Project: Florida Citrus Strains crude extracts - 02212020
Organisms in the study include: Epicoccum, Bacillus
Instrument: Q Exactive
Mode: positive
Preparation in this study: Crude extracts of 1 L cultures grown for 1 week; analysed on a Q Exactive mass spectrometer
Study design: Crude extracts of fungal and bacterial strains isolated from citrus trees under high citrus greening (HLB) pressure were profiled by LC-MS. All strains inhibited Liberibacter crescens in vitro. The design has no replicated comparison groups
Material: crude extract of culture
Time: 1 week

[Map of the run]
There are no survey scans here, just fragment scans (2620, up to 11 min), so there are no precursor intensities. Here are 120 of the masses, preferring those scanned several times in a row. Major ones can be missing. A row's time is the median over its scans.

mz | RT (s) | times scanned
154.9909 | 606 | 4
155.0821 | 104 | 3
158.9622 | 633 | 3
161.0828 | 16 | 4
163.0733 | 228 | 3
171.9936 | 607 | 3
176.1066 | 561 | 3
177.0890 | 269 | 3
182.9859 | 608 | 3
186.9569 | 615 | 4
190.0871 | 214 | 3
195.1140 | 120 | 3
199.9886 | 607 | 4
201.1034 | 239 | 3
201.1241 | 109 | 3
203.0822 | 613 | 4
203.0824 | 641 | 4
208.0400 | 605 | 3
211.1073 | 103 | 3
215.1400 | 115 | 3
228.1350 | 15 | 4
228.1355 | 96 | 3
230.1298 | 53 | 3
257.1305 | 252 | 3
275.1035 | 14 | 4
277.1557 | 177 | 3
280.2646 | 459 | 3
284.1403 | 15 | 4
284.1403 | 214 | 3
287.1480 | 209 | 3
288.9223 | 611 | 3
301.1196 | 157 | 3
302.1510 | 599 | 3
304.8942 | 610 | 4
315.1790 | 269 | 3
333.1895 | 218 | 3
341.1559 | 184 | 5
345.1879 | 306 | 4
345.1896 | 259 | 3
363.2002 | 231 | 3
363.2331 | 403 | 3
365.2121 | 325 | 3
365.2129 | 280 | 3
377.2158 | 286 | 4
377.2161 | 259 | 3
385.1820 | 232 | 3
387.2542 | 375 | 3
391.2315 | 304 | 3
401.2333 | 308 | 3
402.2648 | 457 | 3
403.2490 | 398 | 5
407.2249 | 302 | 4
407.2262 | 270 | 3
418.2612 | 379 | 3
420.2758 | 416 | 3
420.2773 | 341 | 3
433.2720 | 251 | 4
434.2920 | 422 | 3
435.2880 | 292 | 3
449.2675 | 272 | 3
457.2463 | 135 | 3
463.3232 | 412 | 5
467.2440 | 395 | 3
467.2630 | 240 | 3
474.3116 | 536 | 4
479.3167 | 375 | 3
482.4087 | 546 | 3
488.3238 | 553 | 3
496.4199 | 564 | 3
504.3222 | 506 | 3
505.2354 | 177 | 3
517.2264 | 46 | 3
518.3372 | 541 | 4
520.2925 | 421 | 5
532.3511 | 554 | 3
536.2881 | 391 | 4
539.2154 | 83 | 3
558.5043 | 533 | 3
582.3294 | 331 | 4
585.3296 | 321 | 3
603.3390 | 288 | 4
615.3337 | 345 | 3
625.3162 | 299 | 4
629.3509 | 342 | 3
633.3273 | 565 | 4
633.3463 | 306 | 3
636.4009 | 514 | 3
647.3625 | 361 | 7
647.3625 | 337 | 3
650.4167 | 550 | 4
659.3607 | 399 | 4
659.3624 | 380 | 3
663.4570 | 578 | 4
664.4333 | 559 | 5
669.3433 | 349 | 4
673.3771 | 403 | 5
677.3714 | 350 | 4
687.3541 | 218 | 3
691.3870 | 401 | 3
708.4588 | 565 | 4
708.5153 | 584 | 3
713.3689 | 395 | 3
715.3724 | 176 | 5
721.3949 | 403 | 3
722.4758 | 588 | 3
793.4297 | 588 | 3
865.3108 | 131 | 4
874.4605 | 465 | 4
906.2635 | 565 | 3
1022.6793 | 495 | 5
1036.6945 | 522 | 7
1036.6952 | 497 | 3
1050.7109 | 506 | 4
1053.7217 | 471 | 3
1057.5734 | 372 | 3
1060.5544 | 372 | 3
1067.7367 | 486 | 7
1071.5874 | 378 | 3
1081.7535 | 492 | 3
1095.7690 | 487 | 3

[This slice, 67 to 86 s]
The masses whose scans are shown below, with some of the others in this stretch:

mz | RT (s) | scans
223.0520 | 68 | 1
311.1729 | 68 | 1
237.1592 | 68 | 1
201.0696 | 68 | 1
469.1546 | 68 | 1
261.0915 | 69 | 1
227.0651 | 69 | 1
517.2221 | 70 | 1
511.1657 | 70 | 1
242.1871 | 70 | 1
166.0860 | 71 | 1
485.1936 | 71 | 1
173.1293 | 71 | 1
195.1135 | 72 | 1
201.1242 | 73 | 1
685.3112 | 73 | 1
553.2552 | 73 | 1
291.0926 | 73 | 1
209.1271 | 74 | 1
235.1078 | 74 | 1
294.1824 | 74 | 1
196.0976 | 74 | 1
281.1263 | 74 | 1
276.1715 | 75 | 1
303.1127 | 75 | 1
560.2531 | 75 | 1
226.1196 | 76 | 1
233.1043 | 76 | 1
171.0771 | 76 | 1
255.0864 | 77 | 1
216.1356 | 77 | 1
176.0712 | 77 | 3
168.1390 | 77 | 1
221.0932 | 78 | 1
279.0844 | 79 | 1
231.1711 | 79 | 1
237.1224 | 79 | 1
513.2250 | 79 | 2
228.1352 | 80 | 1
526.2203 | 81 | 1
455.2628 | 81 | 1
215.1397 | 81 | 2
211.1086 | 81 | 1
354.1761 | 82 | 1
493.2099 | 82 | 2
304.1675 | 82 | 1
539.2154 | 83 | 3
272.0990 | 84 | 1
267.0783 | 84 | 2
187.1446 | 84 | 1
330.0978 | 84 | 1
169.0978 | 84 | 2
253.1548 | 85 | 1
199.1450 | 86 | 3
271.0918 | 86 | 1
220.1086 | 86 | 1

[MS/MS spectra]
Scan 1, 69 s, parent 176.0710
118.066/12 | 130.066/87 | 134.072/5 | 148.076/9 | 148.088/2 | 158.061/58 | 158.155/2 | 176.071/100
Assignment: Ion C10H10NO2+, likely [M+H]+ of C10H9NO2; structure open. Estimated probability 0.94.

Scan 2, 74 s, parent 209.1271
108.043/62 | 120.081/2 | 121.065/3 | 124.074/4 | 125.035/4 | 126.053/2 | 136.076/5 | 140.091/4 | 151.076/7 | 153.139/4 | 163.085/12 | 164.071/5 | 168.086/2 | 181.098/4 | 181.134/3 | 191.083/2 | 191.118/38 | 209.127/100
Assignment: Neutral losses: C2H6O to 163.085. Tentative composition C9H18N2NaO2+. Estimated probability 0.61.

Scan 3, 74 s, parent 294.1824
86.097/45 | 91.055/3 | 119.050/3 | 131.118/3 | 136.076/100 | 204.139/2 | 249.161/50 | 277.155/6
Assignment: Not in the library, but it fragments like H-Tyr-Ile-OH (CCC(C)C(NC(=O)C(N)Cc1ccc(O)cc1)C(=O)O) offset by -0.9840 = +HN -O. Formula C15H23N3O3, [M+H]+. Most simply O replaced by NH (such as acid to amide), position undetermined. The scaffold is a hypothesis.

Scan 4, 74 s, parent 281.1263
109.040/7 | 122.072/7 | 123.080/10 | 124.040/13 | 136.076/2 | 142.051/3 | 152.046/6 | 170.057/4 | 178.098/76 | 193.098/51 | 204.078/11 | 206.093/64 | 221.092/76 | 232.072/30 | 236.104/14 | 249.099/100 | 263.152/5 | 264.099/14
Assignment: Neutral losses: NH3 to 264.099, CH4O to 249.099, CH3NO to 236.104, C2H5NO2 to 206.093. Ion C12H17N4O4+, likely [M+H]+ of C12H16N4O4; structure open. Estimated probability 0.85.

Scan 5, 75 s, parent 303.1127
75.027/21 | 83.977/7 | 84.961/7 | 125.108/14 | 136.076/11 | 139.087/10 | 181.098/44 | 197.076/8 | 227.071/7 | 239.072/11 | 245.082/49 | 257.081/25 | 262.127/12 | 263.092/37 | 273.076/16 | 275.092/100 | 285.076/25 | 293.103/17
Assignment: By mass alone: 139.087 C7H11N2O+, 125.108 C7H13N2+.

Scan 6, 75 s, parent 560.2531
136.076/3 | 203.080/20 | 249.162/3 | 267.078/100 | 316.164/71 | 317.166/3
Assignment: Tentative composition C25H39N5NaO6S+. Estimated probability 0.52.

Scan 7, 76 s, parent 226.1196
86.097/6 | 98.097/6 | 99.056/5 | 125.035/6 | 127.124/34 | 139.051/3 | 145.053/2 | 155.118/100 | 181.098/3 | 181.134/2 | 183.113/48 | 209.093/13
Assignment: Ion C10H16N3O3+, likely [M+H]+ of C10H15N3O3; structure open. Estimated probability 0.85.

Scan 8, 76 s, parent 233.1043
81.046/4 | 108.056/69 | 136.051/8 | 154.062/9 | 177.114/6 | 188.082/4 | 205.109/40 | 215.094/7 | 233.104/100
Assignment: Assigned ions: 205.109 C10H13N4O+, 154.062 C6H8N3O2+, 108.056 C5H6N3+. Ion C11H13N4O2+, likely [M+H]+ of C11H12N4O2; structure open. Estimated probability 0.99.
Ranked candidates for C11H12N4O2 [M+H]+: 0.21 O=C1C(=Cc2cnc[nH]2)N=C(O)C2CCCN12 (in silico); 0.79 other

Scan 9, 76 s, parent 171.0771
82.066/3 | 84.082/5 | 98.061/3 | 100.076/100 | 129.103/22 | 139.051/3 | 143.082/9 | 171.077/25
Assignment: Ion C7H11N2O3+, likely [M+H]+ of C7H10N2O3; structure open. Estimated probability 0.75.

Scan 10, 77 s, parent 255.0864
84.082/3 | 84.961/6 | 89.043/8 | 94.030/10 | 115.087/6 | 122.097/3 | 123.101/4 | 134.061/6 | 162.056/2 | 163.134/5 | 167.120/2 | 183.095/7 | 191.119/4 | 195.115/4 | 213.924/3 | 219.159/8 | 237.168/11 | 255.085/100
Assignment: Appears at about the same time as scan 8, and the two masses fit one molecule, C11H12N4O2, as [M+H]+ there and [M+Na]+ here. The ion is then C11H12N4NaO2+.

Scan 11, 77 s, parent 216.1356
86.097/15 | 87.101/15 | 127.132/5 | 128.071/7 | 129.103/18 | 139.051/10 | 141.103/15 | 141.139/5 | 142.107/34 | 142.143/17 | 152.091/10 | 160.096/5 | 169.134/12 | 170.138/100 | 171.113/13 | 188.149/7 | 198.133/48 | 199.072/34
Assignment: Neutral losses: CH3NO to 171.113, C2H5NO2 to 141.103. By mass alone: 169.134 C9H17N2O+, 141.103 C7H13N2O+, 129.103 C6H13N2O+, 128.071 C6H10NO2+, 86.097 C5H12N+.

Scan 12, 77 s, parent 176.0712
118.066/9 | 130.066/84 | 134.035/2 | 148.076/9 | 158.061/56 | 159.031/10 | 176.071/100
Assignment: Ion C10H10NO2+, likely [M+H]+ of C10H9NO2; structure open. Estimated probability 0.95.

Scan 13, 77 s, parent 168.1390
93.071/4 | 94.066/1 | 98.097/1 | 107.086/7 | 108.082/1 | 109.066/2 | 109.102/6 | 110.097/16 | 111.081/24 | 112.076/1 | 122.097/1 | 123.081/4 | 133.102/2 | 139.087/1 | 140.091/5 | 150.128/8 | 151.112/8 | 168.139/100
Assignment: The ion is C10H18NO+. Possibly formed in the source. Estimated probability 0.99.

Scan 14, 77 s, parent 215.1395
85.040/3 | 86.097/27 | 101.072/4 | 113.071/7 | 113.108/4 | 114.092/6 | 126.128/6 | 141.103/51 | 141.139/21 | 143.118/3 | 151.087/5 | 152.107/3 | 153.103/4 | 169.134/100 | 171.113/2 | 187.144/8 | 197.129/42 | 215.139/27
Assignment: Assigned ions: 169.134 C9H17N2O+, 141.103 C7H13N2O+. Ion C10H19N2O3+, likely [M+H]+ of C10H18N2O3; structure open. Estimated probability 0.97.
Ranked candidates for C10H18N2O3 [M+H]+: 0.23 CC(C)CC1NC(=O)C(C(C)O)NC1=O; 0.10 3-butan-2-yl-6-(1-hydroxyethyl)piperazine-2,5-dione, CCC(C)C1NC(=O)C(C(C)O)NC1=O (in silico); 0.03 CC(C)CC1NC(C(C)C(=O)O)NC1=O; 0.64 other

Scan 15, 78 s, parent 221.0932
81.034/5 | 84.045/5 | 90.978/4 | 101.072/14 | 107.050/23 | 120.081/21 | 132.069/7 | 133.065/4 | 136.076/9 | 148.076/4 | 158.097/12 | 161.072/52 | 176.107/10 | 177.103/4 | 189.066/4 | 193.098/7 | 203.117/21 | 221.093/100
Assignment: The ion is C11H13N2O3+. Estimated probability 1.00.
Ranked candidates: 0.16 Gly-Tyr, NCC(=O)NC(Cc1ccc(O)cc1)C(=O)O as [M+H-H2O]+; 0.10 O=C1CNC(=O)C(Cc2ccc(O)cc2)N1 as [M+H]+; 0.74 other

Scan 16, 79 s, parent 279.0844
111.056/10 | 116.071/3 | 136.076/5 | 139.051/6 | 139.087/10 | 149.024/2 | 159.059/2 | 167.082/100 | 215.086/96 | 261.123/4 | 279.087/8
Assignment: By mass alone: 167.082 C8H11N2O2+, 139.087 C7H11N2O+, 139.051 C6H7N2O2+, 136.076 C8H10NO+, 111.056 C5H7N2O+. Formula candidates: C10H19N2O3S2+ 0.79. Top candidate: [M+H]+ of C10H18N2O3S2.

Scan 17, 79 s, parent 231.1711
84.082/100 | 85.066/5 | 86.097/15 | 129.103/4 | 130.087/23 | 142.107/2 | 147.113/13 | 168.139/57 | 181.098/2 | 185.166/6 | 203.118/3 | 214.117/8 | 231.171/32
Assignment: Fragment formulas: 168.139 C10H18NO+, 130.087 C6H12NO2+, 86.097 C5H12N+, 84.082 C5H10N+. Ion C11H23N2O3+, likely [M+H]+ of C11H22N2O3; structure open. Estimated probability 0.91.
Ranked candidates for C11H22N2O3 [M+H]+: 0.12 6-amino-2-(3-methylbutanoylamino)hexanoic acid, CC(C)CC(=O)NC(CCCCN)C(=O)O; 0.12 Lys-C5:0, CCCCC(=O)NC(CCCCN)C(=O)O (in silico); 0.03 2-amino-6-(pentanoylamino)hexanoic acid, CCCCC(=O)NCCCCC(N)C(=O)O (in silico); 0.73 other

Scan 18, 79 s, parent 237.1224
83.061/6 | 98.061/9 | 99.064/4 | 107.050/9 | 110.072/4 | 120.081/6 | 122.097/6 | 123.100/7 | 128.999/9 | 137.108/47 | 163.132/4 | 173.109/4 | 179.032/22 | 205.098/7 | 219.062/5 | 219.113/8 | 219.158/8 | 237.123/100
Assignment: Comes out with scan 14, and together they fit one molecule, C10H18N2O3, as [M+H]+ there and [M+Na]+ here. So this ion is probably C10H18N2NaO3+.

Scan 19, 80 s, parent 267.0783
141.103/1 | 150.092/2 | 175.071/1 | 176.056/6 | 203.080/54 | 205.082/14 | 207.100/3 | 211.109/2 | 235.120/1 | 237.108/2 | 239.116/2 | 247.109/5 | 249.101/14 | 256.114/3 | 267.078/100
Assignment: Ion C10H16N2NaO3S+, likely [M+Na]+ of C10H16N2O3S; structure open. A better scan would help confirm this. Estimated probability 0.73.

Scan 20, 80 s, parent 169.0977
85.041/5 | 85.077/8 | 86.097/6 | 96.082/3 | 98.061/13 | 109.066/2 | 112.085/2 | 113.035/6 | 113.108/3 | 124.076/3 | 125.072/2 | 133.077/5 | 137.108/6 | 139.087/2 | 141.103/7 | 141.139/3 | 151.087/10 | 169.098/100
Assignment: The ion is C8H13N2O2+. Estimated probability 1.00.

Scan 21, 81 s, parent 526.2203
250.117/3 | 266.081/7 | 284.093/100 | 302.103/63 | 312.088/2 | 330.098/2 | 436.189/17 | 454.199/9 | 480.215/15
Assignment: Neutral losses: CH2O2 to 480.215. Assigned ions: 302.103 C16H16NO5+, 284.093 C16H14NO4+. Tentative composition C27H32N3O8+. Estimated probability 0.58.

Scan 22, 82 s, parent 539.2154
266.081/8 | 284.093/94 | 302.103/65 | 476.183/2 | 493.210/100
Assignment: Neutral losses: CH2O2 to 493.210. Formula candidates: C27H31N4O8+ 0.18.

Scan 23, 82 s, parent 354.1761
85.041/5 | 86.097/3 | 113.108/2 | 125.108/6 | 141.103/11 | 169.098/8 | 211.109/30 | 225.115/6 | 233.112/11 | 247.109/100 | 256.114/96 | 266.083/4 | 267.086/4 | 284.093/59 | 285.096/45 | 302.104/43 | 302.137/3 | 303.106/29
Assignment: By mass alone: 141.103 C7H13N2O+, 125.108 C7H13N2+.

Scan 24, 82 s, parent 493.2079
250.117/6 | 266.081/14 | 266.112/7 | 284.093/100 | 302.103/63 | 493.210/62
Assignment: Formula candidates: C24H30N4NaO6+ 0.31.

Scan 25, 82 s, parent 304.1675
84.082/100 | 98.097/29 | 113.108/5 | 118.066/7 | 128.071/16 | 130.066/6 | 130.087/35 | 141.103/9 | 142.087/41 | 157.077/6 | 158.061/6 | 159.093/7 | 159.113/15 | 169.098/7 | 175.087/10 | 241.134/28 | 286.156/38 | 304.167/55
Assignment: Ion C16H22N3O3+, likely [M+H]+ of C16H21N3O3; structure open. Estimated probability 0.99. Likely class: Carboxylic acids and derivatives.
Ranked candidates for C16H21N3O3 [M+H]+: 0.16 NC(CCCCNCC(=O)c1c[nH]c2ccccc12)C(=O)O (in silico); 0.84 other

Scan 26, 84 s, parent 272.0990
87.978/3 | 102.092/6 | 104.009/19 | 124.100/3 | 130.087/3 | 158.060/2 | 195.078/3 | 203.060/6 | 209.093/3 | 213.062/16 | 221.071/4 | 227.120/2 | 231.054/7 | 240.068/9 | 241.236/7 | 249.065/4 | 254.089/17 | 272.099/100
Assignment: Neutral losses: H2O to 254.089.

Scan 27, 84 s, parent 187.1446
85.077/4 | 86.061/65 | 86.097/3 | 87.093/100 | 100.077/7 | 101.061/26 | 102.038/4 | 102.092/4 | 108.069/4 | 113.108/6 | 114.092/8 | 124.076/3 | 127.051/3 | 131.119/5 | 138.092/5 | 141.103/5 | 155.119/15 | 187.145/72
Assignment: Ion C9H19N2O2+, likely [M+H]+ of C9H18N2O2; structure open. Estimated probability 0.84.

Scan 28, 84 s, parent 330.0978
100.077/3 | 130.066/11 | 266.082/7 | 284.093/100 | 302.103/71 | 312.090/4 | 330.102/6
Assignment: Neutral losses: CO to 302.103, CH2O2 to 284.093. Tentative composition C17H16NO6+. Estimated probability 0.87.

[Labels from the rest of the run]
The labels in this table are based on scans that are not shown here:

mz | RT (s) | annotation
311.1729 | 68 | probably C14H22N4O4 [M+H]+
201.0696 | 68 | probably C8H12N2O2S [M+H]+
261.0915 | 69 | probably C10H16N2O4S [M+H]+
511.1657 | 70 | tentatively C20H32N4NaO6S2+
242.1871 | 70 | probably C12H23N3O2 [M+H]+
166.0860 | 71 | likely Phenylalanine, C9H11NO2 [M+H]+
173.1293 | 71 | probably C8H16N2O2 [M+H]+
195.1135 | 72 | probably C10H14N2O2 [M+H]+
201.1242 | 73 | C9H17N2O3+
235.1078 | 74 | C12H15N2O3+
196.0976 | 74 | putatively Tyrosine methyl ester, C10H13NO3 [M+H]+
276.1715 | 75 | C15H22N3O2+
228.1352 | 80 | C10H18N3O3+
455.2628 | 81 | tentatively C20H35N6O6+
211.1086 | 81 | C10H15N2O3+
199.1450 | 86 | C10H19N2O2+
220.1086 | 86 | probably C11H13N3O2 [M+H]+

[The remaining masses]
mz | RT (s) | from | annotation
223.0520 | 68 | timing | probably [M+Na]+ of the molecule that gives 201.0696 (C8H12N2O2S)
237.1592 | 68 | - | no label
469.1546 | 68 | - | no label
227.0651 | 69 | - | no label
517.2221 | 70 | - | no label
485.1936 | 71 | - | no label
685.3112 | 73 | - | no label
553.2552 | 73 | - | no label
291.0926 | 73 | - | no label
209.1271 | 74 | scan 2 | tentatively C9H18N2NaO2+
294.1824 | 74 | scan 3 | probably C15H23N3O3 [M+H]+
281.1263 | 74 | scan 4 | probably C12H16N4O4 [M+H]+
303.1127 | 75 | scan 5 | no label
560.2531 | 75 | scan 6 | tentatively C25H39N5NaO6S+
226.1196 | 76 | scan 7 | probably C10H15N3O3 [M+H]+
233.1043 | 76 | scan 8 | probably C11H12N4O2 [M+H]+
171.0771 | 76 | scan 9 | probably C7H10N2O3 [M+H]+
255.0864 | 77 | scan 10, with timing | probably [M+Na]+ of the molecule that gives 233.1043 (C11H12N4O2)
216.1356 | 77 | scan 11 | no label
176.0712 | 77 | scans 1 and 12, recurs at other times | probably C10H9NO2 [M+H]+ (perhaps background, or a peak's tail)
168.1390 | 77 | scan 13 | C10H18NO+
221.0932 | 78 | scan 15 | C11H13N2O3+
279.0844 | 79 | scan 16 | no label
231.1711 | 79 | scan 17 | probably C11H22N2O3 [M+H]+
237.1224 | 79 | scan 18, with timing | probably [M+Na]+ of the molecule that gives 215.1397 (C10H18N2O3)
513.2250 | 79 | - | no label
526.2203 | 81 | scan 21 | tentatively C27H32N3O8+
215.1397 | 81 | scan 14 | probably C10H18N2O3 [M+H]+
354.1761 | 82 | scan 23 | no label
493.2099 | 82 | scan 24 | no label
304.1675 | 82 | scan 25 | probably C16H21N3O3 [M+H]+
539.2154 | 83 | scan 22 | no label
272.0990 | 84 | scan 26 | no label
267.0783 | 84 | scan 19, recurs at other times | probably C10H16N2O3S [M+Na]+ (perhaps background, or a peak's tail)
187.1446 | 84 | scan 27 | probably C9H18N2O2 [M+H]+
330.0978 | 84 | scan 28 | tentatively C17H16NO6+
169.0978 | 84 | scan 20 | C8H13N2O2+
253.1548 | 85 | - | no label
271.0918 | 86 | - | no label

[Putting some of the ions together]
- At 68 s, 2 masses probably come from one molecule, C8H12N2O2S: 201.0696 [M+H]+ and 223.0520 [M+Na]+.
- At 76 s, 2 masses probably come from one molecule, C11H12N4O2: 233.1043 [M+H]+ and 255.0864 [M+Na]+.
- At 81 s, 2 masses probably come from one molecule, C10H18N2O3: 215.1397 [M+H]+ and 237.1224 [M+Na]+.